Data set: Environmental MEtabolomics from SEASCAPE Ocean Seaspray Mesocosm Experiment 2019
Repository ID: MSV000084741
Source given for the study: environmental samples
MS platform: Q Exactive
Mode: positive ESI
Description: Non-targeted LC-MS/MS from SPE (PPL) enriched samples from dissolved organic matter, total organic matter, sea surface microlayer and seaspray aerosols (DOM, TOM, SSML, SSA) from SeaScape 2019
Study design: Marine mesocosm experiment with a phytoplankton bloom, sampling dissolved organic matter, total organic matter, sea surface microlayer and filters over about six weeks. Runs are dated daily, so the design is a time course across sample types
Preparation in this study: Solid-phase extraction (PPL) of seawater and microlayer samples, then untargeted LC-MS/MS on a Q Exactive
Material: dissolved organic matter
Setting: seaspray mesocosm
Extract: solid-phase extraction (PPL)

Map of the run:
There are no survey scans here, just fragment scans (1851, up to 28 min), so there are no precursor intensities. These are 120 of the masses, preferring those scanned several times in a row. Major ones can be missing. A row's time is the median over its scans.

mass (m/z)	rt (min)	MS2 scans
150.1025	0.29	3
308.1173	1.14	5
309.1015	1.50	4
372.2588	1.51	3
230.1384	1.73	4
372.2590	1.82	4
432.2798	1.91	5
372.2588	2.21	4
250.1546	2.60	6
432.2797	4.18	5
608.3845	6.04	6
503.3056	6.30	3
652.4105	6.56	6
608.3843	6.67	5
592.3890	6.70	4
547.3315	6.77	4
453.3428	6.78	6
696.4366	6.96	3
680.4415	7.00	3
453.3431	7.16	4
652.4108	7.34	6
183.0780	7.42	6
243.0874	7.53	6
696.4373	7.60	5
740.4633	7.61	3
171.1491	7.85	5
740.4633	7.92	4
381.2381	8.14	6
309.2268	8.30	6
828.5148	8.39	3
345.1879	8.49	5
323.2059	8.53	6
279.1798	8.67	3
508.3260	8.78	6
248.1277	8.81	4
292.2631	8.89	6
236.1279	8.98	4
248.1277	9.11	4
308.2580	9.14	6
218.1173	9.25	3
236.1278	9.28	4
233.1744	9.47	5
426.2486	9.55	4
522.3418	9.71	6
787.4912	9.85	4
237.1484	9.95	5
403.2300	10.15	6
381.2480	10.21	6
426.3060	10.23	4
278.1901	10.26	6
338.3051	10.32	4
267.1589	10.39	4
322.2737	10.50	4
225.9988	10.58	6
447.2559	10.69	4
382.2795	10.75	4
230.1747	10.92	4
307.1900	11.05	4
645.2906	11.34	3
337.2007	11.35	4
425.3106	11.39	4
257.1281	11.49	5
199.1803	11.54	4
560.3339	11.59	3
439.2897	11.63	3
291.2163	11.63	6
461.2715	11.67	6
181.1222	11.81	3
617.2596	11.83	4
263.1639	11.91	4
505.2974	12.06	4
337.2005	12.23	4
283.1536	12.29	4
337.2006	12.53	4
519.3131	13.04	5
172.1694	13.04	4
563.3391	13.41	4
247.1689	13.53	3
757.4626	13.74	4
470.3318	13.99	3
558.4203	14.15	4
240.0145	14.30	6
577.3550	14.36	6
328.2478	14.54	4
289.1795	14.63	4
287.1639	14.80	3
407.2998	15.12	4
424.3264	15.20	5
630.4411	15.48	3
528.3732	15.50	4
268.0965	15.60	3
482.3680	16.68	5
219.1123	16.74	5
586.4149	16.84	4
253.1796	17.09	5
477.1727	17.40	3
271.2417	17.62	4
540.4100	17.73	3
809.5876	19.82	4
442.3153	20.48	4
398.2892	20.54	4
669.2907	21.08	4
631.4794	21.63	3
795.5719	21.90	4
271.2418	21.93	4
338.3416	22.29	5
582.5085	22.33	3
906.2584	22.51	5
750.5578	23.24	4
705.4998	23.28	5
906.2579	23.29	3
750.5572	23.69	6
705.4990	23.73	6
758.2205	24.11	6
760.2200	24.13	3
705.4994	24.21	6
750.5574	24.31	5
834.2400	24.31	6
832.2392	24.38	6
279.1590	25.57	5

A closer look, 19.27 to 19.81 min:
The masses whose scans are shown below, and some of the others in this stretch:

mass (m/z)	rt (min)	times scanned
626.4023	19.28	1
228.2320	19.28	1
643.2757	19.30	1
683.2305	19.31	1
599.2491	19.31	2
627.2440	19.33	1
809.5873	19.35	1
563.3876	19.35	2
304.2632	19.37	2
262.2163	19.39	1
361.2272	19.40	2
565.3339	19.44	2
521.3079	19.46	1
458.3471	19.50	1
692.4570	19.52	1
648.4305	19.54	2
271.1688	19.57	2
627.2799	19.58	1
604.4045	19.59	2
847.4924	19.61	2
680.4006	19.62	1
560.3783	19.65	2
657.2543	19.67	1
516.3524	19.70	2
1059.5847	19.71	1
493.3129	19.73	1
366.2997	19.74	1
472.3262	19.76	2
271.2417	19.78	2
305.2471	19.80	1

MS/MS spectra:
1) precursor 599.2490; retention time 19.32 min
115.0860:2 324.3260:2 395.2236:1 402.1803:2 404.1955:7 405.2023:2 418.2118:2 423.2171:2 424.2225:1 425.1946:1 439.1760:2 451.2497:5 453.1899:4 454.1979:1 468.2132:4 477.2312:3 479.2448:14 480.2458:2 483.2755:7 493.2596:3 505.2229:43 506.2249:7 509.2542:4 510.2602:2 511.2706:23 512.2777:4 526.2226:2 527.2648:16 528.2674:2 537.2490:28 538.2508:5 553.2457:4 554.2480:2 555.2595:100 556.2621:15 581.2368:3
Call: Likely formula C33H34N4O7 ([M+H]+, ion C33H35N4O7+). Class: Tetrapyrroles and derivatives.
Peak formulas, by exact mass: 555.2595 C32H35N4O5+ (CO2 lost); 537.2490 C32H33N4O4+ (CH2O3 lost); 527.2648 C31H35N4O4+ (C2O3 lost); 511.2706 C31H35N4O3+ (C2O4 lost); 509.2542 C31H33N4O3+ (C2H2O4 lost); 483.2755 C30H35N4O2+ (C3O5 lost); 468.2132 C25H30N3O6+ (C8H5NO lost); 404.1955 C24H26N3O3+ (C9H9NO4 lost)

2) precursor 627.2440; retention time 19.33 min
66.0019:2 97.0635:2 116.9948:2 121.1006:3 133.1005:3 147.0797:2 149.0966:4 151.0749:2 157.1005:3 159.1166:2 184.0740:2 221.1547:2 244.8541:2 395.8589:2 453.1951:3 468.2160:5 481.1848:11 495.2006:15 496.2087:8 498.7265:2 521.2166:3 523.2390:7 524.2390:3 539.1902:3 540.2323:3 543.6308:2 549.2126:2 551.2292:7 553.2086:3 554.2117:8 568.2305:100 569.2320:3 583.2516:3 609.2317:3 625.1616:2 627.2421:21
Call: Ion C33H30F3N8O2+; neutral C33H29F3N8O2, RDBE 22; structure open.
Peak formulas, by exact mass: 627.2421 C33H30F3N8O2+ (precursor); 554.2117 C30H26F2N7O2+ (C3H4FN lost); 551.2292 C30H28FN8O2+ (C3H2F2 lost); 523.2390 C31H29F2N6+ (C2HFN2O2 lost); 495.2006 C27H26F3N4O2+ (C6H4N4 lost); 481.1848 C26H24F3N4O2+ (C7H6N4 lost); 468.2160 C31H26N5+ (C2H4F3N3O2 lost)

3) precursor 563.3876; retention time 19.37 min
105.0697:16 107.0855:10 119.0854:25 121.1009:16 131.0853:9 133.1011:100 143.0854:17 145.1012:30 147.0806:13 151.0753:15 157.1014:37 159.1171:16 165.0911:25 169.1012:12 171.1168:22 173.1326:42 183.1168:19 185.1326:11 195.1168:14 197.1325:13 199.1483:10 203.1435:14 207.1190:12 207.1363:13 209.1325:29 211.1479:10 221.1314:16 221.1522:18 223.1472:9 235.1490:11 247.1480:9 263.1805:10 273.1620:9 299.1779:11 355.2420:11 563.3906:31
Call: Likely formula C40H50O2 ([M+H]+, ion C40H51O2+). Class: Prenol lipids.
Peak formulas, by exact mass: 563.3906 C40H51O2+ (precursor); 355.2420 C27H31+; 299.1779 C23H23+; 247.1480 C19H19+; 223.1472 C17H19+; 221.1314 C17H17+; 211.1479 C16H19+; 209.1325 C16H17+; 203.1435 C14H19O+; 199.1483 C15H19+; 197.1325 C15H17+; 195.1168 C15H15+; 185.1326 C14H17+; 183.1168 C14H15+; 173.1326 C13H17+; 171.1168 C13H15+; 169.1012 C13H13+; 165.0911 C10H13O2+; 159.1171 C12H15+; 157.1014 C12H13+; 151.0753 C9H11O2+; 147.0806 C10H11O+; 145.1012 C11H13+; 143.0854 C11H11+; 133.1011 C10H13+; 131.0853 C10H11+; 121.1009 C9H13+; 119.0854 C9H11+; 107.0855 C8H11+; 105.0697 C8H9+

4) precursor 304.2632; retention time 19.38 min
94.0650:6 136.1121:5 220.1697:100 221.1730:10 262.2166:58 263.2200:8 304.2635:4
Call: Likely formula C20H33NO ([M+H]+, ion C20H34NO+).
Peak formulas, by exact mass: 304.2635 C20H34NO+ (precursor); 262.2166 C17H28NO+ (C3H6 lost); 220.1697 C14H22NO+ (C6H12 lost); 136.1121 C9H14N+ (C11H20O lost); 94.0650 C6H8N+
Candidates for C20H33NO [M+H]+, with the chance of each: CCCCCCCC(=O)Nc1c(C(C)C)cccc1C(C)C (in silico) 16%; something else 84%

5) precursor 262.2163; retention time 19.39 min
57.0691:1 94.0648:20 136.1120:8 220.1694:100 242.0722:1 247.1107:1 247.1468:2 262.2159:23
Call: The ion is C17H28NO+.
Peak formulas, by exact mass: 262.2159 C17H28NO+ (precursor); 220.1694 C14H22NO+ (C3H6 lost); 136.1120 C9H14N+ (C8H14O lost); 94.0648 C6H8N+ (C11H20O lost)

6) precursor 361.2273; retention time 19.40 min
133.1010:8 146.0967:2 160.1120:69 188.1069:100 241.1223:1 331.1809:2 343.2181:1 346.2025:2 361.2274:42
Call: Likely formula C24H28N2O ([M+H]+, ion C24H29N2O+).
Peak formulas, by exact mass: 361.2274 C24H29N2O+ (precursor); 188.1069 C12H14NO+ (C12H15N lost); 160.1120 C11H14N+; 133.1010 C10H13+
Candidates for C24H28N2O [M+H]+, with the chance of each: CN1C(=CC2C(=O)C(C)(C)c3ccccc3N2C)C(C)(C)c2ccccc21 26%; CN1C2=CC3(OC2C(C)(C)c2ccccc21)N(C)c1ccccc1C3(C)C 11%; CN(C)c1ccc(C=C2CCCC(=Cc3ccc(N(C)C)cc3)C2=O)cc1 5%; something else 58%

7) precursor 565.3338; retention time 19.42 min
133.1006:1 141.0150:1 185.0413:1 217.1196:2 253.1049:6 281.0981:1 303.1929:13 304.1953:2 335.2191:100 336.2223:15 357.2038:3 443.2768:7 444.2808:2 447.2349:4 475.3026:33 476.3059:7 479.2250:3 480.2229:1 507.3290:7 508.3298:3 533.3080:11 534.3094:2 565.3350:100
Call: Likely formula C29H50O9 ([M+Na]+, ion C29H50NaO9+).
Peak formulas, by exact mass: 565.3350 C29H50NaO9+ (precursor); 533.3080 C28H46NaO8+ (CH4O lost); 475.3026 C26H44NaO6+ (C3H6O3 lost); 447.2349 C23H36NaO7+ (C6H14O2 lost); 335.2191 C18H32NaO4+; 303.1929 C17H28NaO3+; 253.1049 C11H18NaO5+

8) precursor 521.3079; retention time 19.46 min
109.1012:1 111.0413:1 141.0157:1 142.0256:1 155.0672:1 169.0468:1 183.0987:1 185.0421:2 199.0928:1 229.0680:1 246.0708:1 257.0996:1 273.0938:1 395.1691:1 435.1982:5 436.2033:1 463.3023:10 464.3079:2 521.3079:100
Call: Likely formula C27H46O8 ([M+Na]+, ion C27H46NaO8+). Class: Benzene and substituted derivatives.
Peak formulas, by exact mass: 521.3079 C27H46NaO8+ (precursor); 463.3023 C25H44NaO6+ (C2H2O2 lost); 435.1982 C21H32NaO8+ (C6H14 lost); 273.0938 C10H18NaO7+; 257.0996 C10H18NaO6+; 229.0680 C8H14NaO6+; 199.0928 C8H16NaO4+; 185.0421 C6H10NaO5+; 183.0987 C8H16NaO3+; 169.0468 C6H10NaO4+; 155.0672 C6H12NaO3+; 141.0157 C4H6NaO4+; 111.0413 C4H8NaO2+; 109.1012 C8H13+

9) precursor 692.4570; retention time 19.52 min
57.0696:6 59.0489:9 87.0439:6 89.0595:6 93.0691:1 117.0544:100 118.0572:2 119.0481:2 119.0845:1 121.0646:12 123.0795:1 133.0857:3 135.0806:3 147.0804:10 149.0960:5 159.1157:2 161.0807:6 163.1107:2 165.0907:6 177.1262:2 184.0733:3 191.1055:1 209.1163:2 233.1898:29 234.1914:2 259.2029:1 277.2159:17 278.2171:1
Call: Likely formula C35H62O12 ([M+NH4]+, ion C35H66NO12+). Class: Benzene and substituted derivatives.
Peak formulas, by exact mass: 277.2159 C18H29O2+; 233.1898 C16H25O+; 165.0907 C10H13O2+; 161.0807 C7H13O4+; 149.0960 C10H13O+; 147.0804 C10H11O+; 121.0646 C8H9O+; 117.0544 C5H9O3+; 89.0595 C4H9O2+; 87.0439 C4H7O2+; 59.0489 C3H7O+; 57.0696 C4H9+
Candidates for C35H62O12 [M+NH4]+, with the chance of each: COC(=O)COCCOCCOCCOCCOCCOCCOCCOCCOCCOc1ccc(C(C)(C)CC(C)(C)C)cc1 (in silico) 20%; CCCCCCCCc1ccc(OCCOCCOCCOCCOCCOCCOCCOCCOCCOCC(=O)OC)cc1 6%; something else 74%

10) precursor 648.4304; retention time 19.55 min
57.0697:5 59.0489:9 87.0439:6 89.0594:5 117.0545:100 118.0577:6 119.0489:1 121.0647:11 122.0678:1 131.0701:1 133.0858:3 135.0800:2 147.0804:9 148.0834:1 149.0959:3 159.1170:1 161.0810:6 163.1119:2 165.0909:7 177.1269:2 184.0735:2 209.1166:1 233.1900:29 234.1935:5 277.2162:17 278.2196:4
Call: Likely formula C33H58O11 ([M+NH4]+, ion C33H62NO11+). Class: Benzene and substituted derivatives.
Peak formulas, by exact mass: 277.2162 C18H29O2+; 233.1900 C16H25O+; 165.0909 C10H13O2+; 161.0810 C7H13O4+; 147.0804 C10H11O+; 121.0647 C8H9O+; 117.0545 C5H9O3+; 89.0594 C4H9O2+; 87.0439 C4H7O2+; 59.0489 C3H7O+; 57.0697 C4H9+
Candidates for C33H58O11 [M+NH4]+, with the chance of each: COC(=O)COCCOCCOCCOCCOCCOCCOCCOCCOc1ccc(C(C)(C)CC(C)(C)C)cc1 (in silico) 19%; CCCCCCCCc1ccc(OCCOCCOCCOCCOCCOCCOCCOCCOCC(=O)OC)cc1 4%; something else 77%

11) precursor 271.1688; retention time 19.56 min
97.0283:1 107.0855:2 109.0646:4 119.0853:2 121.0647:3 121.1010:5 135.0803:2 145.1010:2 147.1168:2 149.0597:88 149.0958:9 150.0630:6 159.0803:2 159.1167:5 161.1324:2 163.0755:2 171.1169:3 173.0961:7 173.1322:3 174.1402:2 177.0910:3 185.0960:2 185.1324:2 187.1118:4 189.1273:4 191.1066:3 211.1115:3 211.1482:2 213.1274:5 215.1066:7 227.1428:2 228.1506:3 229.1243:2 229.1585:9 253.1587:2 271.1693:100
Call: The ion is C18H23O2+.
Peak formulas, by exact mass: 271.1693 C18H23O2+ (precursor); 229.1585 C16H21O+ (C2H2O lost); 215.1066 C14H15O2+ (C4H8 lost); 213.1274 C15H17O+ (C3H6O lost); 189.1273 C13H17O+ (C5H6O lost); 187.1118 C13H15O+ (C5H8O lost); 173.0961 C12H13O+ (C6H10O lost); 159.1167 C12H15+ (C6H8O2 lost); 149.0958 C10H13O+ (C8H10O lost); 149.0597 C9H9O2+ (C9H14 lost); 121.1010 C9H13+ (C9H10O2 lost); 109.0646 C7H9O+ (C11H14O lost)

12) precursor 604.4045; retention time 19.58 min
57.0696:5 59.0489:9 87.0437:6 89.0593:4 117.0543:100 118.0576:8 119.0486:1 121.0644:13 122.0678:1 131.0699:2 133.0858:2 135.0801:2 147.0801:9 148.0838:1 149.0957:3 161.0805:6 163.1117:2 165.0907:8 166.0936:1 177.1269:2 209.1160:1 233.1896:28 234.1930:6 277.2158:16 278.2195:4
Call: Likely formula C31H54O10 ([M+NH4]+, ion C31H58NO10+).
Peak formulas, by exact mass: 277.2158 C18H29O2+; 233.1896 C16H25O+; 165.0907 C10H13O2+; 161.0805 C7H13O4+; 147.0801 C10H11O+; 121.0644 C8H9O+; 117.0543 C5H9O3+; 87.0437 C4H7O2+; 59.0489 C3H7O+; 57.0696 C4H9+
Candidates for C31H54O10 [M+NH4]+, with the chance of each: COC(=O)COCCOCCOCCOCCOCCOCCOCCOc1ccc(C(C)(C)CC(C)(C)C)cc1 (in silico) 17%; CCCCCCCCc1ccc(OCCOCCOCCOCCOCCOCCOCCOCC(=O)OC)cc1 10%; something else 73%

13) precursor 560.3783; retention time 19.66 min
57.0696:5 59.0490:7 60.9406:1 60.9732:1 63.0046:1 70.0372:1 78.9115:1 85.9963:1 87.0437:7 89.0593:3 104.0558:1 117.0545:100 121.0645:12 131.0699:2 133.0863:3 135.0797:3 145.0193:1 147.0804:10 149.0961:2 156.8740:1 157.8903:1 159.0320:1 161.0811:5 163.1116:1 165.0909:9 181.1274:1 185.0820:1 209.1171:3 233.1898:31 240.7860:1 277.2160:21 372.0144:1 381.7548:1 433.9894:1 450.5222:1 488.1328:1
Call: Likely formula C29H50O9 ([M+NH4]+, ion C29H54NO9+). Class: Benzene and substituted derivatives.
Peak formulas, by exact mass: 277.2160 C18H29O2+; 233.1898 C16H25O+; 165.0909 C10H13O2+; 161.0811 C7H13O4+; 147.0804 C10H11O+; 121.0645 C8H9O+; 117.0545 C5H9O3+; 87.0437 C4H7O2+; 59.0490 C3H7O+; 57.0696 C4H9+
Candidates for C29H50O9 [M+NH4]+, with the chance of each: COC(=O)COCCOCCOCCOCCOCCOCCOc1ccc(C(C)(C)CC(C)(C)C)cc1 (in silico) 22%; CCCCCCCCc1ccc(OCCOCCOCCOCCOCCOCCOCC(=O)OC)cc1 4%; something else 74%

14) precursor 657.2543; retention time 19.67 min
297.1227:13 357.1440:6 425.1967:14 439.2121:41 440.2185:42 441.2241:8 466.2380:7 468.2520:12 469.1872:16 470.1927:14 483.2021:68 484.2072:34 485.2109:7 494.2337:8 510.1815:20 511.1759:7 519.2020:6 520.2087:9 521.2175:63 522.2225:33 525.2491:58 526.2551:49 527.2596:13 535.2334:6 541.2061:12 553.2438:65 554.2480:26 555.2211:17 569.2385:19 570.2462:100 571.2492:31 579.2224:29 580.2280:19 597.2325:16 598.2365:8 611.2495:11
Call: Likely formula C35H36N4O9 ([M+H]+, ion C35H37N4O9+). Class: Tetrapyrroles and derivatives.
Peak formulas, by exact mass: 611.2495 C34H35N4O7+ (CH2O2 lost); 597.2325 C33H33N4O7+ (C2H4O2 lost); 580.2280 C30H34N3O9+ (C5H3N lost); 579.2224 C33H31N4O6+ (C2H6O3 lost); 569.2385 C32H33N4O6+ (C3H4O3 lost); 555.2211 C31H31N4O6+ (C4H6O3 lost); 541.2061 C30H29N4O6+ (C5H8O3 lost); 526.2551 C31H34N4O4+•; 522.2225 C28H32N3O7+ (C7H5NO2 lost); 510.1815 C33H24N3O3+; 494.2337 C32H32NO4+ (C3H5N3O5 lost); 469.1872 C27H25N4O4+ (C8H12O5 lost); 468.2520 C31H34NO3+ (C4H3N3O6 lost); 466.2380 C31H32NO3+ (C4H5N3O6 lost); 357.1440 C19H21N2O5+; 297.1227 C17H17N2O3+

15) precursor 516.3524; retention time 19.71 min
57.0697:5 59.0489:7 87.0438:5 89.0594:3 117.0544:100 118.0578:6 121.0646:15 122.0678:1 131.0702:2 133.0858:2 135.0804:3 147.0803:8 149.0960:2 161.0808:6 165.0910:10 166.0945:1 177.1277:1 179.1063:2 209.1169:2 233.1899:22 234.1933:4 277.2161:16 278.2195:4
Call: Likely formula C27H46O8 ([M+NH4]+, ion C27H50NO8+).
Peak formulas, by exact mass: 277.2161 C18H29O2+; 233.1899 C16H25O+; 165.0910 C10H13O2+; 161.0808 C7H13O4+; 147.0803 C10H11O+; 121.0646 C8H9O+; 117.0544 C5H9O3+; 87.0438 C4H7O2+; 59.0489 C3H7O+; 57.0697 C4H9+
Candidates for C27H46O8 [M+NH4]+, with the chance of each: COC(=O)COCCOCCOCCOCCOCCOc1ccc(C(C)(C)CC(C)(C)C)cc1 (in silico) 23%; something else 77%

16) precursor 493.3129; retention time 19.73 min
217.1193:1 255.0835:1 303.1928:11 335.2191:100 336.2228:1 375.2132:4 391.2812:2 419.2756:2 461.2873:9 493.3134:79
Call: Likely formula C26H46O7 ([M+Na]+, ion C26H46NaO7+).
Peak formulas, by exact mass: 493.3134 C26H46NaO7+ (precursor); 461.2873 C25H42NaO6+ (CH4O lost); 335.2191 C18H32NaO4+ (C8H14O3 lost); 303.1928 C17H28NaO3+ (C9H18O4 lost)

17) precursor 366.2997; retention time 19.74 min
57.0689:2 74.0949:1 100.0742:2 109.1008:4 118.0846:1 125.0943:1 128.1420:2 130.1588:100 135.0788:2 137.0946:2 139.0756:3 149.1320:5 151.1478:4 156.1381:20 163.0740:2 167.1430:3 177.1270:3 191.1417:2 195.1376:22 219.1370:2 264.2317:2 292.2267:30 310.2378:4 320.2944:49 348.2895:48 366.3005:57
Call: Likely formula C22H39NO3 ([M+H]+, ion C22H40NO3+).
Peak formulas, by exact mass: 366.3005 C22H40NO3+ (precursor); 348.2895 C22H38NO2+ (H2O lost); 320.2944 C21H38NO+ (CH2O2 lost); 310.2378 C18H32NO3+ (C4H8 lost); 292.2267 C18H30NO2+ (C4H10O lost); 195.1376 C12H19O2+ (C10H21NO lost); 156.1381 C9H18NO+; 151.1478 C11H19+; 149.1320 C11H17+; 130.1588 C8H20N+; 109.1008 C8H13+

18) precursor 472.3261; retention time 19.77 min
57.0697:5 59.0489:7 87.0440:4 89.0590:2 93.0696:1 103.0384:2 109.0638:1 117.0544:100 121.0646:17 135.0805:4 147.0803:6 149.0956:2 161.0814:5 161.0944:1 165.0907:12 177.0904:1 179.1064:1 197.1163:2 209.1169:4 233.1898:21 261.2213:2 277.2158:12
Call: Likely formula C25H42O7 ([M+NH4]+, ion C25H46NO7+). Class: Benzene and substituted derivatives.
Peak formulas, by exact mass: 277.2158 C18H29O2+ (C7H17NO5 lost); 233.1898 C16H25O+; 209.1169 C12H17O3+; 165.0907 C10H13O2+; 161.0814 C7H13O4+; 147.0803 C10H11O+; 135.0805 C9H11O+; 121.0646 C8H9O+; 117.0544 C5H9O3+; 59.0489 C3H7O+; 57.0697 C4H9+
Candidates for C25H42O7 [M+NH4]+, with the chance of each: COC(=O)COCCOCCOCCOCCOc1ccc(C(C)(C)CC(C)(C)C)cc1 (in silico) 21%; CCCCCCCCc1ccc(OCCOCCOCCOCCOCC(=O)OC)cc1 4%; something else 75%

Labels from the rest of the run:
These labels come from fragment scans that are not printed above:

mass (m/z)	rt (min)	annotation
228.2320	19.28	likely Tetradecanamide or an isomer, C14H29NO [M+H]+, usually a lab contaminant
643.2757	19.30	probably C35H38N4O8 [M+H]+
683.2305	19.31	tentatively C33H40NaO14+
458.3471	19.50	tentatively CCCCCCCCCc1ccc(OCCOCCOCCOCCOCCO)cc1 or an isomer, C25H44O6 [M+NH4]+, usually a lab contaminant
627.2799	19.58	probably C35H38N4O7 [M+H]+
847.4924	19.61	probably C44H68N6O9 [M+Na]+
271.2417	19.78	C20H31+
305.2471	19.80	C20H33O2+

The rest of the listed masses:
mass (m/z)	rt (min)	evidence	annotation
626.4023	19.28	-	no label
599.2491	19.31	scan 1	probably C33H34N4O7 [M+H]+
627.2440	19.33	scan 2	C33H30F3N8O2+
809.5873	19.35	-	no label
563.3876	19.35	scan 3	probably C40H50O2 [M+H]+
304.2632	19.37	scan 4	probably C20H33NO [M+H]+
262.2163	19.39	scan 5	C17H28NO+
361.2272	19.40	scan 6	probably C24H28N2O [M+H]+
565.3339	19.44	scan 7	probably C29H50O9 [M+Na]+
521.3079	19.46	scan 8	probably C27H46O8 [M+Na]+
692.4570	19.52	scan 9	probably C35H62O12 [M+NH4]+, in a PEG-type series, so probably a contaminant
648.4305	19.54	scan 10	probably C33H58O11 [M+NH4]+, in a PEG-type series, so probably a contaminant
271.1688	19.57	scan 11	C18H23O2+
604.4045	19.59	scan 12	probably C31H54O10 [M+NH4]+, in a PEG-type series, so probably a contaminant
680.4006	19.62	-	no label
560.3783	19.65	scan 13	probably C29H50O9 [M+NH4]+, in a PEG-type series, so probably a contaminant
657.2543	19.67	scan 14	probably C35H36N4O9 [M+H]+
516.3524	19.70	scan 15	probably C27H46O8 [M+NH4]+, in a PEG-type series, so probably a contaminant
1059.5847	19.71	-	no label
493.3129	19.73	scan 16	probably C26H46O7 [M+Na]+
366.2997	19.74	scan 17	probably C22H39NO3 [M+H]+
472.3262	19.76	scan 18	probably C25H42O7 [M+NH4]+, in a PEG-type series, so probably a contaminant